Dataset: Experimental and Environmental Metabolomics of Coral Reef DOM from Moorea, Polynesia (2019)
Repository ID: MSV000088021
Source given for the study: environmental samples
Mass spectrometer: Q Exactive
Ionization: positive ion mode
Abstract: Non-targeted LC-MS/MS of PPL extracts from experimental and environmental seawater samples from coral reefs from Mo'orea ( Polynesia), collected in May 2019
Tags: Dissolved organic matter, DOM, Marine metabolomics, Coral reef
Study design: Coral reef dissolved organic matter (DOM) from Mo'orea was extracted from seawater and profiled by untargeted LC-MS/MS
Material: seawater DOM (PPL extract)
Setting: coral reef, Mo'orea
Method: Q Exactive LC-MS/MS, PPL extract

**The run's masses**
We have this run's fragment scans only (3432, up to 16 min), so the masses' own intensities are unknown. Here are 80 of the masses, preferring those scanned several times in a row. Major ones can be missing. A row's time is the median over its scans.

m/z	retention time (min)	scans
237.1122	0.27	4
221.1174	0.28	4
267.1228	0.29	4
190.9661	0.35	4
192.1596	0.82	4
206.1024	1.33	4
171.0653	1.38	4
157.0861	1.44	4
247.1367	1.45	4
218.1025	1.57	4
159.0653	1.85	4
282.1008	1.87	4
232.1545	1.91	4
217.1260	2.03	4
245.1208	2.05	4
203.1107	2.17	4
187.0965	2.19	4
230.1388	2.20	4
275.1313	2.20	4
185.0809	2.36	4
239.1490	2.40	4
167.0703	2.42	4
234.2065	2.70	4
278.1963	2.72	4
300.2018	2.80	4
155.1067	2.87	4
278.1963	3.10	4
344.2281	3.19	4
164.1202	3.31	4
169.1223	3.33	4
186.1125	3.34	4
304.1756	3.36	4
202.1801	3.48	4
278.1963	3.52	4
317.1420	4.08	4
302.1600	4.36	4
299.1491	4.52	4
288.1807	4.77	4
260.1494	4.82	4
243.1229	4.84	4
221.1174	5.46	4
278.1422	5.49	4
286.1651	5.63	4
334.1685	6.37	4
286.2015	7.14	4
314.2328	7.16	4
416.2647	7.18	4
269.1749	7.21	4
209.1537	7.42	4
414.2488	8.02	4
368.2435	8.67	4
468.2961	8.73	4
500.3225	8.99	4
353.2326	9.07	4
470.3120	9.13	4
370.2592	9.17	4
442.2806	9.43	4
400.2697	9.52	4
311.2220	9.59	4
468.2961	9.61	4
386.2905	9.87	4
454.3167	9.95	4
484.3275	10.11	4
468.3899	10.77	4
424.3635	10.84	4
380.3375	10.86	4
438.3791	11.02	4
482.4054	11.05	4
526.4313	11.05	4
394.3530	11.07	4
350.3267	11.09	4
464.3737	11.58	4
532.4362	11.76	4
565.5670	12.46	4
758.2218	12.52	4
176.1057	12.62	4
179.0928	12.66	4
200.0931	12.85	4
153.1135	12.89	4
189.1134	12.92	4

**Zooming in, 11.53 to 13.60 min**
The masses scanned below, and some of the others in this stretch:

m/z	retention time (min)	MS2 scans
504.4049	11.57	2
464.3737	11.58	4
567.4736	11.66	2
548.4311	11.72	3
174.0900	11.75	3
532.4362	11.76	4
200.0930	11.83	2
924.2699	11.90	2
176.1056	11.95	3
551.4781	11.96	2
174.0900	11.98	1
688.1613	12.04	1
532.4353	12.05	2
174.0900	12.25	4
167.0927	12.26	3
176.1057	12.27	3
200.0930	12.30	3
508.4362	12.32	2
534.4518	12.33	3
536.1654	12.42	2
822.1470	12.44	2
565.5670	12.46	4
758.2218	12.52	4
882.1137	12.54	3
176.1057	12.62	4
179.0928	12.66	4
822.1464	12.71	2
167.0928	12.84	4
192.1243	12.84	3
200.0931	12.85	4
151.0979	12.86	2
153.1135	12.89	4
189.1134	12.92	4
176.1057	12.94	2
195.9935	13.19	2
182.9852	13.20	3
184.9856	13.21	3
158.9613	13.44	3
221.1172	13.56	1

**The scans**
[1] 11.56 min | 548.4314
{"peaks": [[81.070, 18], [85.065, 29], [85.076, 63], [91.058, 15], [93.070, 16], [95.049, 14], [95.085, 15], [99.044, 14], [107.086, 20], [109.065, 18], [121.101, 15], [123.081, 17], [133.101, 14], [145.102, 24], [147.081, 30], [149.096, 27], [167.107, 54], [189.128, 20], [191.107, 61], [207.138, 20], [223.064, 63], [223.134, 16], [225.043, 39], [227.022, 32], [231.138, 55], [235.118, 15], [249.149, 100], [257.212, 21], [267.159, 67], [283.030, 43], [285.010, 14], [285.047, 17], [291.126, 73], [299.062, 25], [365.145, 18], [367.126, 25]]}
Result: C33H58NO5+; most likely C33H54O5 as [M+NH4]+. No structure assigned. Confidence 0.82.
Fragment ions: 267.159 = C15H23O4+; 257.212 = C15H29O3+; 249.149 = C15H21O3+; 231.138 = C15H19O2+; 223.134 = C13H19O3+; 207.138 = C13H19O2+; 191.107 = C12H15O2+; 189.128 = C13H17O+; 147.081 = C10H11O+; 109.065 = C7H9O+; 107.086 = C8H11+; 99.044 = C5H7O2+; 95.085 = C7H11+; 95.049 = C6H7O+; 93.070 = C7H9+; 85.065 = C5H9O+; 81.070 = C6H9+

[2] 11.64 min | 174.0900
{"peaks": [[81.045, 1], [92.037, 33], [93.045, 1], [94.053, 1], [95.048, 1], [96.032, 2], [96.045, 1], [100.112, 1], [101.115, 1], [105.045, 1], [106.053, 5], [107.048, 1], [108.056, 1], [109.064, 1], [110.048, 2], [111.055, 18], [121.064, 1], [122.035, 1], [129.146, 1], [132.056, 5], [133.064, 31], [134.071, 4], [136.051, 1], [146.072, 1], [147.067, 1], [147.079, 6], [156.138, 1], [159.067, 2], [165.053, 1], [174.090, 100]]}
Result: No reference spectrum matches. No confident formula. Precursor loses HCN to 147.079. Small ions: 134.071 C7H8N3+, 132.056 C7H6N3+.

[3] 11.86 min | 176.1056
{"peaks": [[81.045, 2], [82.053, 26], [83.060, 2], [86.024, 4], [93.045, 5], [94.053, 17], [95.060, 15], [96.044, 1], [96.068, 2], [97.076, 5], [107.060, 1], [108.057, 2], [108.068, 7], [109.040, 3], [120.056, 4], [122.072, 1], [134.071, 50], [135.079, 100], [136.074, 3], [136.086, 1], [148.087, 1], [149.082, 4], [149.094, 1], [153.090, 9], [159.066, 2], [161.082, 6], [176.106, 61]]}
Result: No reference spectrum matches. No confident formula. Small ions: 161.082 C8H9N4+, 134.071 C7H8N3+.

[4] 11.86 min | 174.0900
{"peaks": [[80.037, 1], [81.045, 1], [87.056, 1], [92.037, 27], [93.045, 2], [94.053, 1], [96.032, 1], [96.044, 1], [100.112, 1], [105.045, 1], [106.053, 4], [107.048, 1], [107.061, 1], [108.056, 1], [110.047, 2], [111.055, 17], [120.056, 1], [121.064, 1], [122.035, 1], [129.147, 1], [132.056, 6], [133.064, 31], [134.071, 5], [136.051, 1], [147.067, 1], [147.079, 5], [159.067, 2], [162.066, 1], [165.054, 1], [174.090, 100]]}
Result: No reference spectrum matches. No confident formula. Precursor loses HCN to 147.079. Small ions: 159.067 C8H7N4+, 134.071 C7H8N3+, 132.056 C7H6N3+.

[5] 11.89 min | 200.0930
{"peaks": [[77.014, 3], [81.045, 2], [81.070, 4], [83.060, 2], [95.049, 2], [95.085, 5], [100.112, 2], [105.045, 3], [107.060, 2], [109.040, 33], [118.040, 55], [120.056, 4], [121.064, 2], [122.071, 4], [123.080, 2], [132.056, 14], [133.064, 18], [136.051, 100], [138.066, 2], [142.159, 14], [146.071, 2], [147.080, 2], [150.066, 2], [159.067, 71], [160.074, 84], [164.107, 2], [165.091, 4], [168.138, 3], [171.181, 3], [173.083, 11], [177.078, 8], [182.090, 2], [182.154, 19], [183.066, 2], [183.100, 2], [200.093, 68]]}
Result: Composition C10H10N5+; not identified further. Confidence 0.93.
Fragment ions: 200.093 = C10H10N5+ precursor; 173.083 = C9H9N4+; 160.074 = C8H8N4+•; 159.067 = C8H7N4+; 133.064 = C7H7N3+•; 132.056 = C7H6N3+; 122.071 = C6H8N3+; 118.040 = C6H4N3+

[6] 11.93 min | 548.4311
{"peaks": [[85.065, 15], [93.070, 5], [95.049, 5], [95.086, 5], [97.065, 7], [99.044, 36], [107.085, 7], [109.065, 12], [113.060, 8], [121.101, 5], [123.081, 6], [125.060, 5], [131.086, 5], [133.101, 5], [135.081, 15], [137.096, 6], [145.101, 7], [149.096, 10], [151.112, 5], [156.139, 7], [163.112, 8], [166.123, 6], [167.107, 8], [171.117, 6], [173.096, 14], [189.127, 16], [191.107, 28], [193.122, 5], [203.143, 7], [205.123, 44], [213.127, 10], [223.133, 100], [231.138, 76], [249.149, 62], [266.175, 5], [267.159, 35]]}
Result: Composition C33H58NO5+; not identified further. Confidence 0.97.
Fragment ions: 267.159 = C15H23O4+; 266.175 = C15H24NO3+; 249.149 = C15H21O3+; 231.138 = C15H19O2+; 223.133 = C13H19O3+; 213.127 = C15H17O+; 205.123 = C13H17O2+; 203.143 = C14H19O+; 193.122 = C12H17O2+; 191.107 = C12H15O2+; 189.127 = C13H17O+; 173.096 = C12H13O+; 171.117 = C13H15+; 166.123 = C10H16NO+; 163.112 = C11H15O+; 156.139 = C9H18NO+; 151.112 = C10H15O+; 131.086 = C10H11+; 113.060 = C6H9O2+; 109.065 = C7H9O+; 107.085 = C8H11+; 99.044 = C5H7O2+; 97.065 = C6H9O+; 95.086 = C7H11+; 95.049 = C6H7O+; 93.070 = C7H9+; 85.065 = C5H9O+

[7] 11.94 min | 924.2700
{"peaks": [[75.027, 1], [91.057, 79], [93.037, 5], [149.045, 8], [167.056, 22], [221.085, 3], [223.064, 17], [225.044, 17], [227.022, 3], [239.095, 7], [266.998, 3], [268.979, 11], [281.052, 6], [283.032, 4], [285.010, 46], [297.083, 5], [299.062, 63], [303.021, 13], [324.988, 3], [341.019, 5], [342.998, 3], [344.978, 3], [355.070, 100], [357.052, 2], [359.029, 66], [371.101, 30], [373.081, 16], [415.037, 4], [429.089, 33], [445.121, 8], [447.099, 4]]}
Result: Likely siloxane background ion. Confidence 0.95.

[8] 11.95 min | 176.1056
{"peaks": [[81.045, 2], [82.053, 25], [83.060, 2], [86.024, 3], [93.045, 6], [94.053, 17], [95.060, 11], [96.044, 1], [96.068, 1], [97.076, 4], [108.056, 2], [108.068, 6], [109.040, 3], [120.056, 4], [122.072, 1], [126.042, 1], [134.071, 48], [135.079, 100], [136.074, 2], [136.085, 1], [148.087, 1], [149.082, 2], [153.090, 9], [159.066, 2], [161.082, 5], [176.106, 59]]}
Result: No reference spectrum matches. No confident formula. Small ions: 161.082 C8H9N4+, 134.071 C7H8N3+.

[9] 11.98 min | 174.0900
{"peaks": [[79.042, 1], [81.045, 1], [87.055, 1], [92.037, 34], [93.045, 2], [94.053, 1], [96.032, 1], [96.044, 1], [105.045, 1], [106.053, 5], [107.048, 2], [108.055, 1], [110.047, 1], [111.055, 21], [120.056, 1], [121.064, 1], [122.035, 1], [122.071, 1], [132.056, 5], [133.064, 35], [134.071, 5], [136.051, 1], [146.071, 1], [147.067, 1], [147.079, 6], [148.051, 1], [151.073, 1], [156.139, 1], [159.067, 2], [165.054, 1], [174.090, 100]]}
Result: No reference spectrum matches. No confident formula. Precursor loses HCN to 147.079. Small ions: 159.067 C8H7N4+, 134.071 C7H8N3+, 132.056 C7H6N3+.

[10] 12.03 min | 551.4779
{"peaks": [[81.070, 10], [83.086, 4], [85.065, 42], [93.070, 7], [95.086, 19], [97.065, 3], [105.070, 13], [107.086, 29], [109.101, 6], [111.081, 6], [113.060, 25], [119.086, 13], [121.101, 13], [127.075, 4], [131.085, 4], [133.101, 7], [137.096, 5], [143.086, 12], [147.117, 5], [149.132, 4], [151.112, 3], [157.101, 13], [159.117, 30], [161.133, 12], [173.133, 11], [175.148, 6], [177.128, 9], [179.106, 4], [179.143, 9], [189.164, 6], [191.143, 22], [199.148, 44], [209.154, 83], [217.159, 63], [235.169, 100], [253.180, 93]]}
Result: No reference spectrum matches. No confident formula. Small ions: 173.133 C13H17+, 161.133 C12H17+, 159.117 C12H15+, 157.101 C12H13+, 147.117 C11H15+, 143.086 C11H11+, 119.086 C9H11+, 113.060 C6H9O2+, 111.081 C7H11O+, 109.101 C8H13+, 107.086 C8H11+, 105.070 C8H9+, 95.086 C7H11+, 93.070 C7H9+, 85.065 C5H9O+, 81.070 C6H9+.

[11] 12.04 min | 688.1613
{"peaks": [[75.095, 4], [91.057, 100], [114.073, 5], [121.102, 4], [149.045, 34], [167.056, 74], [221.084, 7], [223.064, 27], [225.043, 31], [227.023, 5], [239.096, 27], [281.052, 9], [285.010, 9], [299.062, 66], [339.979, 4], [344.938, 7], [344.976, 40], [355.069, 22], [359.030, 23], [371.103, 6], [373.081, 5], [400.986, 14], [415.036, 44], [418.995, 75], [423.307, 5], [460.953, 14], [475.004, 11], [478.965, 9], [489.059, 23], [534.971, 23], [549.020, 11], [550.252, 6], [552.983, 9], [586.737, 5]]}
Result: Likely siloxane background ion. Confidence 0.95.

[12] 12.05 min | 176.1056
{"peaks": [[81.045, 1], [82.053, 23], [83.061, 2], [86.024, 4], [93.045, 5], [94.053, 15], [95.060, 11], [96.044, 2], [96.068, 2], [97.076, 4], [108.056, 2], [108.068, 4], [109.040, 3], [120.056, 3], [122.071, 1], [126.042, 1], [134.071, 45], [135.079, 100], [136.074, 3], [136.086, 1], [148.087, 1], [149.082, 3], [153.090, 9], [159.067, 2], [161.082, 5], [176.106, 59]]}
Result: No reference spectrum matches. No confident formula. Small ions: 161.082 C8H9N4+, 134.071 C7H8N3+.

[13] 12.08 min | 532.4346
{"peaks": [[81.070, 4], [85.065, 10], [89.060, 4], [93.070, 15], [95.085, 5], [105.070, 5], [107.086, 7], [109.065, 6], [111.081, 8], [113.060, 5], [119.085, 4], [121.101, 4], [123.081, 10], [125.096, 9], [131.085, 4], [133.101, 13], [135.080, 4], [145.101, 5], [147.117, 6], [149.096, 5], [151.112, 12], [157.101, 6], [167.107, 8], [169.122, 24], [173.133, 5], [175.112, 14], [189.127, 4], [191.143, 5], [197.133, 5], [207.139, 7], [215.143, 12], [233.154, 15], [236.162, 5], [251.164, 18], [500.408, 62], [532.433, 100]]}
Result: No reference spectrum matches. No confident formula. Precursor loses CH4O to 500.408. Small ions: 173.133 C13H17+, 169.122 C10H17O2+, 157.101 C12H13+, 151.112 C10H15O+, 147.117 C11H15+, 131.085 C10H11+, 119.085 C9H11+, 113.060 C6H9O2+, 111.081 C7H11O+, 109.065 C7H9O+, 107.086 C8H11+, 105.070 C8H9+, 95.085 C7H11+, 93.070 C7H9+, 89.060 C4H9O2+, 85.065 C5H9O+, 81.070 C6H9+.

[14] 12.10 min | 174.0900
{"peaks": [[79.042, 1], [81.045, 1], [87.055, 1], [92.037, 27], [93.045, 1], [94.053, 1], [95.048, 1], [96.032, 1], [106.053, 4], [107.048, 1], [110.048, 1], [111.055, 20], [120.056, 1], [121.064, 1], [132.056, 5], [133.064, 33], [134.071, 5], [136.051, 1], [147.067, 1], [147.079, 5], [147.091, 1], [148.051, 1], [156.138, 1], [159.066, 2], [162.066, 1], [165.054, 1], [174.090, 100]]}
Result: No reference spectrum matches. No confident formula. Precursor loses HCN to 147.079. Small ions: 159.066 C8H7N4+, 134.071 C7H8N3+, 132.056 C7H6N3+.

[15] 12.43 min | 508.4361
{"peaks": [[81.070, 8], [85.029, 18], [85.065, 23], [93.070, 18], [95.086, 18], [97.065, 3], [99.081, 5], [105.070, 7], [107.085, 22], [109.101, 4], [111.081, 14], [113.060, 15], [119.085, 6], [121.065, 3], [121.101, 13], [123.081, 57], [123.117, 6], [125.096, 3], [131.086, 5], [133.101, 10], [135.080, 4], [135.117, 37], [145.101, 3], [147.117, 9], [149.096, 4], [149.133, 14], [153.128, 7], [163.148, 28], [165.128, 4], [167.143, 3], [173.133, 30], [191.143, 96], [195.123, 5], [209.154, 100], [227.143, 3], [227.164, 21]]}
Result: Composition C31H58NO4+; not identified further. Confidence 1.00.
Fragment ions: 227.164 = C13H23O3+; 209.154 = C13H21O2+; 191.143 = C13H19O+; 173.133 = C13H17+; 165.128 = C11H17O+; 163.148 = C12H19+; 153.128 = C10H17O+; 149.133 = C11H17+; 147.117 = C11H15+; 135.117 = C10H15+; 131.086 = C10H11+; 123.117 = C9H15+; 119.085 = C9H11+; 113.060 = C6H9O2+; 111.081 = C7H11O+; 109.101 = C8H13+; 107.085 = C8H11+; 105.070 = C8H9+; 99.081 = C6H11O+; 95.086 = C7H11+; 93.070 = C7H9+; 85.065 = C5H9O+; 85.029 = C4H5O2+; 81.070 = C6H9+

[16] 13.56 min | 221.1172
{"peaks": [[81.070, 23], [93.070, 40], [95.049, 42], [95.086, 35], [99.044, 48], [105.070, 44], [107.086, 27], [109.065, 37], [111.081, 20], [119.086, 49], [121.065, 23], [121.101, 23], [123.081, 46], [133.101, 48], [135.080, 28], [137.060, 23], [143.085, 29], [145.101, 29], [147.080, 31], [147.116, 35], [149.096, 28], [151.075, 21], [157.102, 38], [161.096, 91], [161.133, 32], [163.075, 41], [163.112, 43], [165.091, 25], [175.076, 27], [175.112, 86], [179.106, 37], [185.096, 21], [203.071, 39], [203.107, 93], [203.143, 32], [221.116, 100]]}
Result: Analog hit: Dihydroartemisinin | CC1CCC2C(C)C(O)OC3OC4(C)CCC1C32OO4 | [M+H-2H2O]+ | delta -28.0313 | -C2H4. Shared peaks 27, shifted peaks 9. Ion formula C13H17O3+. The scaffold is a hypothesis.
Fragment ions: 221.116 = C13H17O3+ precursor; 203.107 = C13H15O2+; 185.096 = C13H13O+; 179.106 = C11H15O2+; 175.112 = C12H15O+; 163.112 = C11H15O+; 163.075 = C10H11O2+; 161.096 = C11H13O+; 157.102 = C12H13+; 151.075 = C9H11O2+; 147.116 = C11H15+; 147.080 = C10H11O+; 143.085 = C11H11+; 137.060 = C8H9O2+; 119.086 = C9H11+; 109.065 = C7H9O+; 107.086 = C8H11+; 105.070 = C8H9+; 95.086 = C7H11+; 95.049 = C6H7O+; 93.070 = C7H9+; 81.070 = C6H9+

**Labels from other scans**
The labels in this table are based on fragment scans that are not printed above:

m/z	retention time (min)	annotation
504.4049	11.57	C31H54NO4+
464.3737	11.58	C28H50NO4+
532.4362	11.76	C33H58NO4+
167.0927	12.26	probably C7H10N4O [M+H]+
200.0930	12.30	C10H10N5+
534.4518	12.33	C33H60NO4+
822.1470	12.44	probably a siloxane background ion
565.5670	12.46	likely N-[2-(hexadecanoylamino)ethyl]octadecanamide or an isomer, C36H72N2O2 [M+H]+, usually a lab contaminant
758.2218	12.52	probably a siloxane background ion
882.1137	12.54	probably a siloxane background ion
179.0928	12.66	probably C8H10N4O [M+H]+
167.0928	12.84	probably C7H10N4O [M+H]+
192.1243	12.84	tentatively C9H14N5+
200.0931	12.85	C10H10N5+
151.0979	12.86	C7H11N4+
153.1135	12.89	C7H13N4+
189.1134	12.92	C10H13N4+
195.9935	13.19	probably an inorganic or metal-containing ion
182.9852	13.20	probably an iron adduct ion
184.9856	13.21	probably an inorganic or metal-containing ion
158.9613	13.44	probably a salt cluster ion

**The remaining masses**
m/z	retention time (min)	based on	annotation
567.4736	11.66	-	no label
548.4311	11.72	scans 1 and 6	probably C33H54O5 [M+NH4]+
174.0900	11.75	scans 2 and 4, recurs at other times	no label (perhaps background, or a peak's tail)
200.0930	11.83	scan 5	C10H10N5+
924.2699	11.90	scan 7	probably a siloxane background ion
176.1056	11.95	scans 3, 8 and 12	no label
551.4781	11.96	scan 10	no label
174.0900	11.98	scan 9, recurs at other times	no label (perhaps background, or a peak's tail)
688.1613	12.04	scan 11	probably a siloxane background ion
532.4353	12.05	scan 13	no label
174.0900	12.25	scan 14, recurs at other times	no label (perhaps background, or a peak's tail)
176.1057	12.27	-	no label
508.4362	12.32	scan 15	C31H58NO4+
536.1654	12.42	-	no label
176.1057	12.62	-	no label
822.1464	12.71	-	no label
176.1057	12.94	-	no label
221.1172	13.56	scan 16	C13H17O3+